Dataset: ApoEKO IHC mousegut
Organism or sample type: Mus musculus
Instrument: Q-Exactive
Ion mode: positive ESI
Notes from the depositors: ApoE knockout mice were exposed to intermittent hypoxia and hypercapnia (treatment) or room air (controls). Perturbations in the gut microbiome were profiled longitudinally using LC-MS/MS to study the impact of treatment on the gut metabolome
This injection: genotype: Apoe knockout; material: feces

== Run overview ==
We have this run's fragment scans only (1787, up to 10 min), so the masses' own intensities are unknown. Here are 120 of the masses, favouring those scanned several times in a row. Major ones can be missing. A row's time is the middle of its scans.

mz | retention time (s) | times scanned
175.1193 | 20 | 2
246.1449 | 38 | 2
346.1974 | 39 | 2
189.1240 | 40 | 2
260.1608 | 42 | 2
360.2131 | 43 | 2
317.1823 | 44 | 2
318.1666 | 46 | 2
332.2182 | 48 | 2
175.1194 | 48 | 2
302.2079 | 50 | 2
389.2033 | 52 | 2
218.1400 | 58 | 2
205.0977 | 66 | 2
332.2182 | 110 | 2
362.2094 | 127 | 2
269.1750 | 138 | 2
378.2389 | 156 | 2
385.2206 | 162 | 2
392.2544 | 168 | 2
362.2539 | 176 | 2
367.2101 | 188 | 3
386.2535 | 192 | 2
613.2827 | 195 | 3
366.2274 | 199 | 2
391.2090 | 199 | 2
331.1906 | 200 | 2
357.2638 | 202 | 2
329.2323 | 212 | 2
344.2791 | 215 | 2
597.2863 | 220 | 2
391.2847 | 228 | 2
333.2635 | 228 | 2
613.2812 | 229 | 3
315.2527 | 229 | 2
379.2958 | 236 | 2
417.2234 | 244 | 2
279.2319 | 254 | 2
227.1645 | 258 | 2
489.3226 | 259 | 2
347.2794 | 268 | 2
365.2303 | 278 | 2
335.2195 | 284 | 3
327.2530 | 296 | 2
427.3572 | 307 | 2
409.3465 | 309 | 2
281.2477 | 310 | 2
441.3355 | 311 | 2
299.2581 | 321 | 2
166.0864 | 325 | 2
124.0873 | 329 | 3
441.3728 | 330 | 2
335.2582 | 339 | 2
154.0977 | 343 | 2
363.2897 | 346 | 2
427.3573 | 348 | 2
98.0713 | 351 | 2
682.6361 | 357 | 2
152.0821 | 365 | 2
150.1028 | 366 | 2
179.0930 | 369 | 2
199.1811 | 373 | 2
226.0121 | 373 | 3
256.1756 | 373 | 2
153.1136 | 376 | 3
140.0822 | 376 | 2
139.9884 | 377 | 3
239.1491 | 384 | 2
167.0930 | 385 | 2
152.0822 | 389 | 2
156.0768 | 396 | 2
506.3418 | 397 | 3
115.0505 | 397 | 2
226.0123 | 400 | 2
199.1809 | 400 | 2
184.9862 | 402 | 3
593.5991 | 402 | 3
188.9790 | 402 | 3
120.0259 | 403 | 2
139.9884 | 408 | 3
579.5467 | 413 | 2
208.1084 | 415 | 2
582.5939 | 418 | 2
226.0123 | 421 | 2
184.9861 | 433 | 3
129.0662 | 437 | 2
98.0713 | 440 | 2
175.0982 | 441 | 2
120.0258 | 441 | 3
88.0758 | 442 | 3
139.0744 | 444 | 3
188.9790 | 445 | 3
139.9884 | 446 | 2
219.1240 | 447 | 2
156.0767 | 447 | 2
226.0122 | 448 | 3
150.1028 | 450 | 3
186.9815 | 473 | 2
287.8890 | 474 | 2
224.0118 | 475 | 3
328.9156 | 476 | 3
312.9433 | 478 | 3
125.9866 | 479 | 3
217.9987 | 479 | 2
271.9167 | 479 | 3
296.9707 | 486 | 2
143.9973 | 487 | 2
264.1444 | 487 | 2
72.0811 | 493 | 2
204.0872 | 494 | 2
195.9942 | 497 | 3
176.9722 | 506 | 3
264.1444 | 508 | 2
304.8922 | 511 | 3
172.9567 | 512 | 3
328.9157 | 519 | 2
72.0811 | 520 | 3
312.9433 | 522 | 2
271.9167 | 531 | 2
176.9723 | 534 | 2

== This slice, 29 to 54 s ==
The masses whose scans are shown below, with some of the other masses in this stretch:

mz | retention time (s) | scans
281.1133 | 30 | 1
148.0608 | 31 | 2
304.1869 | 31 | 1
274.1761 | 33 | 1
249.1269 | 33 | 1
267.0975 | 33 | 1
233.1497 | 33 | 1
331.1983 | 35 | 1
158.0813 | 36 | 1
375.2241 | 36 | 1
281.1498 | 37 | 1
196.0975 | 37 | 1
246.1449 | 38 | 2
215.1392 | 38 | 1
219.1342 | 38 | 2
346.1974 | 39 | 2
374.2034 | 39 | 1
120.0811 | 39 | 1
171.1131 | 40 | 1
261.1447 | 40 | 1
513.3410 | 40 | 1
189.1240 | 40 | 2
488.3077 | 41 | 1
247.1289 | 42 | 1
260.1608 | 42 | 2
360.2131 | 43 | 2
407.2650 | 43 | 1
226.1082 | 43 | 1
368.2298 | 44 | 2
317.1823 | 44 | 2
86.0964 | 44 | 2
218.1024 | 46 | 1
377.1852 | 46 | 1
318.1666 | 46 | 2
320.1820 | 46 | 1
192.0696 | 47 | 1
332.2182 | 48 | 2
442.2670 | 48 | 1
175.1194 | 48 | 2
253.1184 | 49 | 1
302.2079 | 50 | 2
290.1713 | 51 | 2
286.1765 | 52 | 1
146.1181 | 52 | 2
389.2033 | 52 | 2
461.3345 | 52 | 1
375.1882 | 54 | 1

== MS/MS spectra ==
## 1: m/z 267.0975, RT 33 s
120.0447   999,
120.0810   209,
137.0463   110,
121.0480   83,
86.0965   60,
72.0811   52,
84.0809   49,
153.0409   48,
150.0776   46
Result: Tentatively Aminobenzoyl-glutamate, Nc1ccc(C(=O)NC(CCC(=O)O)C(=O)O)cc1 (C12H14N2O5, [M+H]+). Confidence 0.70. Class: Carboxylic acids and derivatives.
Peaks: 72.0811 = C4H10N+; 84.0809 = C5H10N+; 120.0447 = C7H6NO+; 120.0810 = C8H10N+
Structure candidates for C12H14N2O5 [M+H]+, most likely first: Aminobenzoyl-glutamate, Nc1ccc(C(=O)NC(CCC(=O)O)C(=O)O)cc1: 0.70; none of these: 0.30

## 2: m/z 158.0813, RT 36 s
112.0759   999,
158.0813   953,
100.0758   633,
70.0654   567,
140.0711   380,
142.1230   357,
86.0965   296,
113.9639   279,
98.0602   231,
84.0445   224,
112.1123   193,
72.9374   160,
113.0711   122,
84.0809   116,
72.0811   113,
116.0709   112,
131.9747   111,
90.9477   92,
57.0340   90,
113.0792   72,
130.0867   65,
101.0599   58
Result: C7H12NO3+; most likely C7H11NO3 as [M+H]+. No structure assigned. Confidence 0.88.
Peaks: 57.0340 = C3H5O+; 70.0654 = C4H8N+ loss of C3H4O3; 72.0811 = C4H10N+ loss of C3H2O3; 84.0445 = C4H6NO+ loss of C3H6O2; 84.0809 = C5H10N+ loss of C2H2O3; 86.0965 = C5H12N+ loss of C2O3; 98.0602 = C5H8NO+ loss of C2H4O2; 100.0758 = C5H10NO+ loss of C2H2O2; 101.0599 = C5H9O2+ loss of C2H3NO; 112.0759 = C6H10NO+ loss of CH2O2; 116.0709 = C5H10NO2+ loss of C2H2O; 130.0867 = C6H12NO2+ loss of CO; 140.0711 = C7H10NO2+ loss of H2O; 158.0813 = C7H12NO3+ precursor
Structure candidates for C7H11NO3 [M+H]+, most likely first: N-acetylproline, CC(=O)N1CCCC1C(=O)O: 0.19; none of these: 0.81

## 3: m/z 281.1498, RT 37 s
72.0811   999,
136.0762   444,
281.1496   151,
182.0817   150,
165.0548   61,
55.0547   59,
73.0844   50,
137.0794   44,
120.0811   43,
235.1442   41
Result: C14H20N2O4, seen as [M+H]+. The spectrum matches Val-Tyr, CC(C)C(N)C(=O)NC(Cc1ccc(O)cc1)C(=O)O (MSI level 2).
Peaks: 55.0547 = C4H7+; 72.0811 = C4H10N+ valine immonium; 136.0762 = C8H10NO+ tyrosine immonium; 165.0548 = C9H9O3+ from *C(Cc1ccc(O)cc1)C(=O)O; 182.0817 = C9H12NO3+ from *NC(Cc1ccc(O)cc1)C(=O)O; 235.1442 = C13H19N2O2+ loss of CH2O2; 281.1496 = C14H21N2O4+ precursor

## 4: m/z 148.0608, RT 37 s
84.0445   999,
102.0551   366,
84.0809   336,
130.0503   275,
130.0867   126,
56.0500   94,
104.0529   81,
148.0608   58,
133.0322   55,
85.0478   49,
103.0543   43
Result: C5H9NO4, [M+H]+: glutamic acid or an isomer (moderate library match). NC(CCC(=O)O)C(=O)O.
Peaks: 56.0500 = C3H6N+ loss of C2H4O4; 84.0445 = C4H6NO+ loss of CH2O2 + H2O; 102.0551 = C4H8NO2+ loss of CH2O2; 130.0503 = C5H8NO3+ loss of H2O; 148.0608 = C5H10NO4+ precursor

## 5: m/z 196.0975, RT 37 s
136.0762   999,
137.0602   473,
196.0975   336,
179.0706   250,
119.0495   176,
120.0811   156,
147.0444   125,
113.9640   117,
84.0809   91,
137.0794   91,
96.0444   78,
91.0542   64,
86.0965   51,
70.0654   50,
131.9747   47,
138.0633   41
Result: C10H13NO3, [M+H]+: Tyrosine methyl ester or an isomer (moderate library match). COC(=O)C(N)Cc1ccc(O)cc1.
Peaks: 91.0542 = C7H7+; 119.0495 = C8H7O+ loss of C2H7NO2; 136.0762 = C8H10NO+ loss of C2H4O2; 137.0602 = C8H9O2+ loss of C2H5NO; 147.0444 = C9H7O2+; 179.0706 = C10H11O3+ loss of NH3; 196.0975 = C10H14NO3+ precursor

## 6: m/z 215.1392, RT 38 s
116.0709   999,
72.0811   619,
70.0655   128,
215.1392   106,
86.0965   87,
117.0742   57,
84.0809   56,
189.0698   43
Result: Neutral formula C10H18N2O3 ([M+H]+); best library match Valylproline, SMILES O=C(C(N)C(C)C)N1CCCC1C(=O)O.
Peaks: 70.0655 = C4H8N+ pyrrolinium (proline/pyrrolidine immonium); 72.0811 = C4H10N+ valine immonium; 84.0809 = C5H10N+; 86.0965 = C5H12N+; 116.0709 = C5H10NO2+ from *N1CCCC1C(=O)O; 215.1392 = C10H19N2O3+ precursor

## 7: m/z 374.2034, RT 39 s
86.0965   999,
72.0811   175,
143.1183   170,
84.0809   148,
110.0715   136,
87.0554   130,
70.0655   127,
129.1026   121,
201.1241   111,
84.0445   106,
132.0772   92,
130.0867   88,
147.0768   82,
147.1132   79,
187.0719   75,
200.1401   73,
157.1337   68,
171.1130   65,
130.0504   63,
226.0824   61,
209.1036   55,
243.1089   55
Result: C15H28N5O6+; most likely C15H27N5O6 as [M+H]+. No structure assigned. Confidence 0.95. Class: Polypeptides.
Peaks: 70.0655 = C4H8N+; 72.0811 = C4H10N+; 84.0445 = C4H6NO+; 84.0809 = C5H10N+; 86.0965 = C5H12N+; 87.0554 = C3H7N2O+; 110.0715 = C5H8N3+; 129.1026 = C6H13N2O+; 130.0504 = C5H8NO3+; 130.0867 = C6H12NO2+; 132.0772 = C4H10N3O2+; 143.1183 = C7H15N2O+; 147.0768 = C5H11N2O3+; 147.1132 = C6H15N2O2+; 157.1337 = C8H17N2O+; 171.1130 = C8H15N2O2+; 187.0719 = C7H11N2O4+; 200.1401 = C9H18N3O2+; 201.1241 = C9H17N2O3+; 209.1036 = C9H13N4O2+; 226.0824 = C9H12N3O4+; 243.1089 = C9H15N4O4+

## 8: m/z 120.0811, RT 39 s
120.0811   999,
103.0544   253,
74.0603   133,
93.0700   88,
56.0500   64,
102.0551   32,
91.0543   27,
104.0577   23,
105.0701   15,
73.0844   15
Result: The ion is C8H10N+. Confidence 1.00.
Peaks: 56.0500 = C3H6N+ loss of C5H4; 91.0543 = C7H7+ loss of CH3N; 93.0700 = C7H9+ loss of HCN; 103.0544 = C8H7+ loss of NH3; 120.0811 = C8H10N+ precursor

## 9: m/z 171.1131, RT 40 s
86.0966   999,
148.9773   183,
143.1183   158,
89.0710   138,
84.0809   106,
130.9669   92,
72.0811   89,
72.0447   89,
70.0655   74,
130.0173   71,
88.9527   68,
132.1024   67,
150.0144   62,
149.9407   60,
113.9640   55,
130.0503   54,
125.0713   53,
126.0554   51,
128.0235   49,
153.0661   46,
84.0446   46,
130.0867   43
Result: The ion is C8H15N2O2+. Confidence 1.00.
Peaks: 70.0655 = C4H8N+; 72.0447 = C3H6NO+ loss of C5H9NO; 72.0811 = C4H10N+ loss of C4H5NO2; 84.0446 = C4H6NO+ loss of C4H9NO; 84.0809 = C5H10N+ loss of C3H5NO2; 86.0966 = C5H12N+ loss of C3H3NO2; 89.0710 = C3H9N2O+ loss of C5H6O; 125.0713 = C6H9N2O+ loss of C2H6O; 126.0554 = C6H8NO2+ loss of C2H7N; 130.0867 = C6H12NO2+ loss of C2H3N; 132.1024 = C6H14NO2+ loss of C2HN; 143.1183 = C7H15N2O+ loss of CO
Structure candidates, most likely first: Gly-Ile, CCC(C)C(NC(=O)CN)C(=O)O as [M+H-H2O]+: 0.12; 3-(2-methylpropyl)piperazine-2,5-dione, CC(C)CC1NC(=O)CNC1=O as [M+H]+: 0.08; 2-methyl-5-propan-2-yl-2,5-dihydropyrazine-3,6-diol, CC1N=C(O)C(C(C)C)N=C1O as [M+H]+: 0.04; CCC(C)C1NC(=O)CNC1=O as [M+H]+: 0.04; none of these: 0.72

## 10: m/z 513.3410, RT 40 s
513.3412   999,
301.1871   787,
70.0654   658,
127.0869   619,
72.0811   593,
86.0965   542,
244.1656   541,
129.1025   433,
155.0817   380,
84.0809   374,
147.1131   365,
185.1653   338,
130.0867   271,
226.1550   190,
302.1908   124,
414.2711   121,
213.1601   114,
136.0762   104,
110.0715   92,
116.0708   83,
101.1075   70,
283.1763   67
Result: C24H45N6O6+; most likely C24H44N6O6 as [M+H]+. No structure assigned. Confidence 0.95.
Peaks: 70.0654 = C4H8N+; 72.0811 = C4H10N+; 84.0809 = C5H10N+; 86.0965 = C5H12N+; 101.1075 = C5H13N2+; 110.0715 = C5H8N3+; 116.0708 = C5H10NO2+; 127.0869 = C6H11N2O+; 129.1025 = C6H13N2O+; 130.0867 = C6H12NO2+; 136.0762 = C8H10NO+; 147.1131 = C6H15N2O2+; 155.0817 = C7H11N2O2+; 185.1653 = C10H21N2O+; 213.1601 = C11H21N2O2+; 226.1550 = C11H20N3O2+; 244.1656 = C11H22N3O3+; 283.1763 = C13H23N4O3+; 301.1871 = C13H25N4O4+; 414.2711 = C19H36N5O5+ loss of C5H9NO; 513.3412 = C24H45N6O6+ precursor

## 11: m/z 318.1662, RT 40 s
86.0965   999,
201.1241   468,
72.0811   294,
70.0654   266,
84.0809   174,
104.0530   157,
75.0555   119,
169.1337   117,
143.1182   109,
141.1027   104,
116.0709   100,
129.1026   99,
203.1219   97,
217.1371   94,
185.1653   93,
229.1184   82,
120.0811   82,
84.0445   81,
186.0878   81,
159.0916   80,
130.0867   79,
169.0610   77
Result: C13H24N3O6+; most likely C13H23N3O6 as [M+H]+. No structure assigned. Confidence 0.95.
Peaks: 70.0654 = C4H8N+; 72.0811 = C4H10N+; 75.0555 = C2H7N2O+; 84.0445 = C4H6NO+; 84.0809 = C5H10N+; 86.0965 = C5H12N+; 116.0709 = C5H10NO2+; 120.0811 = C8H10N+; 129.1026 = C6H13N2O+; 130.0867 = C6H12NO2+; 141.1027 = C7H13N2O+; 143.1182 = C7H15N2O+; 159.0916 = C10H11N2+; 169.0610 = C7H9N2O3+; 169.1337 = C9H17N2O+; 185.1653 = C10H21N2O+; 186.0878 = C7H12N3O3+; 201.1241 = C9H17N2O3+; 229.1184 = C10H17N2O4+ loss of C3H7NO2

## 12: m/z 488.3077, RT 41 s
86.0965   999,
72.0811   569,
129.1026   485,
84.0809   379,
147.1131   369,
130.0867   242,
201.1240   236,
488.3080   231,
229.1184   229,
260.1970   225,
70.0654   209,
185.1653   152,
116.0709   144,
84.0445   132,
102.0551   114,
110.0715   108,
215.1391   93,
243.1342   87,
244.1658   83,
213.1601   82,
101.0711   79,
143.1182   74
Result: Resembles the [M+H]+ spectrum of leucylvalyllysine (CC(C)CC(N)C(=O)NC(C(=O)NC(CCCCN)C(=O)O)C(C)C, m/z 359.2653); the precursor differs by +C5H7NO3. 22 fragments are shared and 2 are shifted. So [M+H]+ of C22H41N5O7. The formula is firmer than the structure.
Peaks: 70.0654 = C4H8N+; 72.0811 = C4H10N+; 84.0445 = C4H6NO+; 84.0809 = C5H10N+; 86.0965 = C5H12N+; 101.0711 = C4H9N2O+; 102.0551 = C4H8NO2+; 110.0715 = C5H8N3+; 116.0709 = C5H10NO2+; 129.1026 = C6H13N2O+; 130.0867 = C6H12NO2+; 147.1131 = C6H15N2O2+; 185.1653 = C10H21N2O+; 201.1240 = C9H17N2O3+; 213.1601 = C11H21N2O2+; 215.1391 = C10H19N2O3+; 260.1970 = C12H26N3O3+; 488.3080 = C22H42N5O7+ precursor

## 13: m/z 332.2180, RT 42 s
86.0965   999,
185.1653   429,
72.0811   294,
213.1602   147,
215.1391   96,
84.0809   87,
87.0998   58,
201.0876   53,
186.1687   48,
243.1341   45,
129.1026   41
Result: C15H30N3O5+; most likely C15H29N3O5 as [M+H]+. No structure assigned. Confidence 0.99.
Peaks: 72.0811 = C4H10N+; 84.0809 = C5H10N+; 86.0965 = C5H12N+; 129.1026 = C6H13N2O+; 185.1653 = C10H21N2O+; 201.0876 = C8H13N2O4+; 213.1602 = C11H21N2O2+; 215.1391 = C10H19N2O3+; 243.1341 = C11H19N2O4+ loss of C4H11NO

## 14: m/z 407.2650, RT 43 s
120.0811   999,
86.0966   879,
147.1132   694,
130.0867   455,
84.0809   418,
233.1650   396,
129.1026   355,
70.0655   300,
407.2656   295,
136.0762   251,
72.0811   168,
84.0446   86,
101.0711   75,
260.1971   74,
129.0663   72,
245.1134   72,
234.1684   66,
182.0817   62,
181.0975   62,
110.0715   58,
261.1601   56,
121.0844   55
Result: C21H35N4O4+; most likely C21H34N4O4 as [M+H]+. No structure assigned. Confidence 0.98.
Peaks: 70.0655 = C4H8N+; 72.0811 = C4H10N+; 84.0446 = C4H6NO+; 84.0809 = C5H10N+; 86.0966 = C5H12N+; 101.0711 = C4H9N2O+; 110.0715 = C5H8N3+; 120.0811 = C8H10N+; 129.0663 = C5H9N2O2+; 129.1026 = C6H13N2O+; 130.0867 = C6H12NO2+; 136.0762 = C8H10NO+; 147.1132 = C6H15N2O2+; 181.0975 = C9H13N2O2+; 182.0817 = C9H12NO3+; 233.1650 = C14H21N2O+; 260.1971 = C12H26N3O3+; 261.1601 = C15H21N2O2+; 407.2656 = C21H35N4O4+ precursor
Structure candidates for C21H34N4O4 [M+H]+, most likely first: phenylalanylleucyllysine, CC(C)CC(NC(=O)C(N)Cc1ccccc1)C(=O)NC(CCCCN)C(=O)O: 0.19; FIK, CCC(C)C(NC(=O)C(N)Cc1ccccc1)C(=O)NC(CCCCN)C(=O)O: 0.13; leucylphenylalanyllysine, CC(C)CC(N)C(=O)NC(Cc1ccccc1)C(=O)NC(CCCCN)C(=O)O: 0.03; none of these: 0.65

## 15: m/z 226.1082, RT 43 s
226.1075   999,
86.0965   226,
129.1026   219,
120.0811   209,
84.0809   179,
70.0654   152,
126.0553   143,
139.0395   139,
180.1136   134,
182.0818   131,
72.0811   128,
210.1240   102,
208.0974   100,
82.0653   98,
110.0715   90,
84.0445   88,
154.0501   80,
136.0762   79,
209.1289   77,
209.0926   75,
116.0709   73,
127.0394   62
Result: The ion is C11H16NO4+. Confidence 0.99.
Peaks: 70.0654 = C4H8N+; 72.0811 = C4H10N+; 82.0653 = C5H8N+; 84.0445 = C4H6NO+; 84.0809 = C5H10N+; 86.0965 = C5H12N+; 116.0709 = C5H10NO2+; 120.0811 = C8H10N+; 126.0553 = C6H8NO2+; 127.0394 = C6H7O3+ loss of C5H9NO; 136.0762 = C8H10NO+ loss of C3H6O3; 139.0395 = C7H7O3+ loss of C4H9NO; 154.0501 = C7H8NO3+ loss of C4H8O; 182.0818 = C9H12NO3+ loss of C2H4O; 208.0974 = C11H14NO3+ loss of H2O; 226.1075 = C11H16NO4+ precursor

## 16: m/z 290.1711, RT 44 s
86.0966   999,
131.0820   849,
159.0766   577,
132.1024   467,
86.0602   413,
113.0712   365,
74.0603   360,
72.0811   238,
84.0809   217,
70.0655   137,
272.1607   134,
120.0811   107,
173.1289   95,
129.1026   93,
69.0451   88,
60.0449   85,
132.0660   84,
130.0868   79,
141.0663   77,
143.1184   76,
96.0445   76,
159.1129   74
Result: C12H24N3O5+; most likely C12H23N3O5 as [M+H]+. No structure assigned. Confidence 0.96.
Peaks: 60.0449 = C2H6NO+; 69.0451 = C3H5N2+; 70.0655 = C4H8N+; 72.0811 = C4H10N+; 74.0603 = C3H8NO+; 84.0809 = C5H10N+; 86.0602 = C4H8NO+; 86.0966 = C5H12N+; 96.0445 = C5H6NO+; 113.0712 = C5H9N2O+; 120.0811 = C8H10N+; 129.1026 = C6H13N2O+; 130.0868 = C6H12NO2+; 131.0820 = C5H11N2O2+; 132.0660 = C5H10NO3+; 132.1024 = C6H14NO2+; 141.0663 = C6H9N2O2+; 143.1184 = C7H15N2O+; 159.0766 = C6H11N2O3+; 159.1129 = C7H15N2O2+; 173.1289 = C8H17N2O2+; 272.1607 = C12H22N3O4+ loss of H2O
Structure candidates for C12H23N3O5 [M+H]+, most likely first: Thr-Gly-Leu, CC(C)CC(NC(=O)CNC(=O)C(N)C(C)O)C(=O)O: 0.29; Thr-Gly-Ile, CCC(C)C(NC(=O)CNC(=O)C(N)C(C)O)C(=O)O: 0.13; none of these: 0.58

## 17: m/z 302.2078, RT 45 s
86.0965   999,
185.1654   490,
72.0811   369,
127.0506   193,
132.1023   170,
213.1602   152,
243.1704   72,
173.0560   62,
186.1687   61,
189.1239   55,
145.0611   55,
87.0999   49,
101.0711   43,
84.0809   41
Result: C14H28N3O4+; most likely C14H27N3O4 as [M+H]+. No structure assigned. Confidence 0.99.
Peaks: 72.0811 = C4H10N+; 84.0809 = C5H10N+; 86.0965 = C5H12N+; 101.0711 = C4H9N2O+; 127.0506 = C5H7N2O2+; 132.1023 = C6H14NO2+; 145.0611 = C5H9N2O3+; 173.0560 = C6H9N2O4+; 185.1654 = C10H21N2O+; 189.1239 = C8H17N2O3+; 213.1602 = C11H21N2O2+ loss of C3H7NO2; 243.1704 = C12H23N2O3+ loss of C2H5NO
Structure candidates for C14H27N3O4 [M+H]+, most likely first: Ile-Val-Ala, CCC(C)C(N)C(=O)NC(C(=O)NC(C)C(=O)O)C(C)C: 0.06; Val-Ile-Ala, CCC(C)C(NC(=O)C(N)C(C)C)C(=O)NC(C)C(=O)O: 0.04; none of these: 0.90

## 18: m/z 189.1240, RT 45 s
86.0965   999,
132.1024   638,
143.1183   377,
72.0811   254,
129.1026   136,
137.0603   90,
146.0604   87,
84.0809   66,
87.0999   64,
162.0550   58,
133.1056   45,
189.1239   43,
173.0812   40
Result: C8H17N2O3+; most likely C8H16N2O3 as [M+H]+. No structure assigned. Confidence 0.98.
Peaks: 72.0811 = C4H10N+; 84.0809 = C5H10N+; 86.0965 = C5H12N+; 129.1026 = C6H13N2O+ loss of C2H4O2; 132.1024 = C6H14NO2+ loss of C2H3NO; 143.1183 = C7H15N2O+ loss of CH2O2; 189.1239 = C8H17N2O3+ precursor
Structure candidates for C8H16N2O3 [M+H]+, most likely first: Gly-Ile, CCC(C)C(NC(=O)CN)C(=O)O: 0.14; Gly-Leu, CC(C)CC(NC(=O)CN)C(=O)O: 0.07; none of these: 0.79

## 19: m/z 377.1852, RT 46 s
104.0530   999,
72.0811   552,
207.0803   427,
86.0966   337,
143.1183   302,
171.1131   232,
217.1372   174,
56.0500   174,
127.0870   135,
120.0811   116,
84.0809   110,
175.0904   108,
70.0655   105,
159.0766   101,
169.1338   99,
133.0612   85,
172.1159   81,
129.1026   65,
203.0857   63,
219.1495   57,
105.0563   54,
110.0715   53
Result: C15H29N4O5S+; most likely C15H28N4O5S as [M+H]+. No structure assigned. Confidence 0.98.
Peaks: 56.0500 = C3H6N+; 70.0655 = C4H8N+; 72.0811 = C4H10N+; 84.0809 = C5H10N+; 86.0966 = C5H12N+; 104.0530 = C4H10NS+; 110.0715 = C5H8N3+; 120.0811 = C8H10N+; 127.0870 = C6H11N2O+; 129.1026 = C6H13N2O+; 133.0612 = C4H9N2O3+; 143.1183 = C7H15N2O+; 159.0766 = C6H11N2O3+; 169.1338 = C9H17N2O+; 171.1131 = C8H15N2O2+; 175.0904 = C7H15N2OS+; 203.0857 = C8H15N2O2S+; 217.1372 = C10H21N2OS+; 219.1495 = C13H19N2O+
Structure candidates for C15H28N4O5S [M+H]+, most likely first: CSCCC(NC(=O)C(C)NC(=O)C(N)C(C)C)C(=O)NCC(=O)O (in silico): 0.10; none of these: 0.90

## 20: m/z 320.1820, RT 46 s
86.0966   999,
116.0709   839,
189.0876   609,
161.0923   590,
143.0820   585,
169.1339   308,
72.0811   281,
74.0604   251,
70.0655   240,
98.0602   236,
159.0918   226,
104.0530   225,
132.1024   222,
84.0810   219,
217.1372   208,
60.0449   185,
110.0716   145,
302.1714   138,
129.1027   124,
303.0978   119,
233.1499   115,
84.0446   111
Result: C13H26N3O6+; most likely C13H25N3O6 as [M+H]+. No structure assigned. Confidence 0.98.
Peaks: 60.0449 = C2H6NO+; 70.0655 = C4H8N+; 72.0811 = C4H10N+; 74.0604 = C3H8NO+; 84.0446 = C4H6NO+; 84.0810 = C5H10N+; 86.0966 = C5H12N+; 98.0602 = C5H8NO+; 110.0716 = C5H8N3+; 116.0709 = C5H10NO2+; 129.1027 = C6H13N2O+; 132.1024 = C6H14NO2+; 143.0820 = C6H11N2O2+; 159.0918 = C10H11N2+; 161.0923 = C6H13N2O3+; 169.1339 = C9H17N2O+; 189.0876 = C7H13N2O4+; 233.1499 = C10H21N2O4+ loss of C3H5NO2; 302.1714 = C13H24N3O5+ loss of H2O
Structure candidates for C13H25N3O6 [M+H]+, most likely first: Ser-Thr-Ile, CCC(C)C(NC(=O)C(NC(=O)C(N)CO)C(C)O)C(=O)O: 0.11; Ser-Thr-Leu, CC(C)CC(NC(=O)C(NC(=O)C(N)CO)C(C)O)C(=O)O: 0.09; none of these: 0.80

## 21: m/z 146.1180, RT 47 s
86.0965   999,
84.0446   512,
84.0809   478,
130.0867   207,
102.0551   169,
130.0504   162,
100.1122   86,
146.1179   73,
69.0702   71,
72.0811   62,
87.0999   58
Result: The ion is C7H16NO2+. Confidence 1.00. Class: Carboxylic acids and derivatives.
Peaks: 69.0702 = C5H9+ loss of C2H7NO2; 72.0811 = C4H10N+ loss of C3H6O2; 84.0446 = C4H6NO+; 84.0809 = C5H10N+ loss of C2H6O2; 86.0965 = C5H12N+ loss of C2H4O2; 100.1122 = C6H14N+ loss of CH2O2; 102.0551 = C4H8NO2+ loss of C3H8; 130.0867 = C6H12NO2+ loss of CH4; 146.1179 = C7H16NO2+ precursor

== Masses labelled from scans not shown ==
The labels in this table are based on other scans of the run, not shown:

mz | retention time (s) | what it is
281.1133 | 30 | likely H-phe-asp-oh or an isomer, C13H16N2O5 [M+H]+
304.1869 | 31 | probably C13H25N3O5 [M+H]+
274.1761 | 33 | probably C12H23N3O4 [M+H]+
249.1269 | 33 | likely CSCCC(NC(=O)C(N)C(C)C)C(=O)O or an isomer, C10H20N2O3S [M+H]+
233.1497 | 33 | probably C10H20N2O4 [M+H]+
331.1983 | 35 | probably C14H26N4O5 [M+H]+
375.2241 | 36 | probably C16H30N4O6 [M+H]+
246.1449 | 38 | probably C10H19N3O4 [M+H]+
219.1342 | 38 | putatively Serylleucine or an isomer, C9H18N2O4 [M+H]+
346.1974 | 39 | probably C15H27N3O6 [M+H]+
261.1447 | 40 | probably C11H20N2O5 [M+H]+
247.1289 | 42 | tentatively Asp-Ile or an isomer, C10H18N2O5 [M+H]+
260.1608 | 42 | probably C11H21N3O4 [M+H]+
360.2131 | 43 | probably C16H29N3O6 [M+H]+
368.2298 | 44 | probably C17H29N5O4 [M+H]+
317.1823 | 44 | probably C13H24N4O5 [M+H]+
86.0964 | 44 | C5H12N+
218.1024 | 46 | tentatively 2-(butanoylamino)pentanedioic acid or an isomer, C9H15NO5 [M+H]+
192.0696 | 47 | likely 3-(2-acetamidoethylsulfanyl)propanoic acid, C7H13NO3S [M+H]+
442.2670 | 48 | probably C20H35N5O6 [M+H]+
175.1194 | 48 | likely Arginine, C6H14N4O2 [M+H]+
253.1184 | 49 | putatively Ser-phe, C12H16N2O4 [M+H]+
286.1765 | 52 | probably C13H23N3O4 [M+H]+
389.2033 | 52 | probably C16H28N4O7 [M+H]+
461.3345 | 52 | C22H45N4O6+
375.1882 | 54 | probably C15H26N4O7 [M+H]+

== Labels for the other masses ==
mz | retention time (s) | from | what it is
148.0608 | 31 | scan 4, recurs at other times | tentatively glutamic acid or an isomer, C5H9NO4 [M+H]+ (perhaps background, or a peak's tail)
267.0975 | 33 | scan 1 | tentatively Aminobenzoyl-glutamate, C12H14N2O5 [M+H]+
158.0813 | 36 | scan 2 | probably C7H11NO3 [M+H]+
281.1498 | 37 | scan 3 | putatively Val-Tyr, C14H20N2O4 [M+H]+
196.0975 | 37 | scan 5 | tentatively Tyrosine methyl ester or an isomer, C10H13NO3 [M+H]+
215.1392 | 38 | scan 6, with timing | putatively Valylproline, C10H18N2O3 [M+H]+, though it may just be [M+H-H2O]+ of the molecule that gives 233.1497 (C10H20N2O4)
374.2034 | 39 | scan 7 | probably C15H27N5O6 [M+H]+
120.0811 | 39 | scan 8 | C8H10N+
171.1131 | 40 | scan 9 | C8H15N2O2+
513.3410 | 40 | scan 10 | probably C24H44N6O6 [M+H]+
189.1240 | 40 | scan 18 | probably C8H16N2O3 [M+H]+
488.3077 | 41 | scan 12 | probably C22H41N5O7 [M+H]+
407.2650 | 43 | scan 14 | probably C21H34N4O4 [M+H]+
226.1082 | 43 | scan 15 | C11H16NO4+
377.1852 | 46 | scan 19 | probably C15H28N4O5S [M+H]+
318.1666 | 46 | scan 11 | probably C13H23N3O6 [M+H]+
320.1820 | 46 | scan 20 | probably C13H25N3O6 [M+H]+
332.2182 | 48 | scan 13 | probably C15H29N3O5 [M+H]+
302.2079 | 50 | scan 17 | probably C14H27N3O4 [M+H]+
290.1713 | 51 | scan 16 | probably C12H23N3O5 [M+H]+
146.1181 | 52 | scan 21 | C7H16NO2+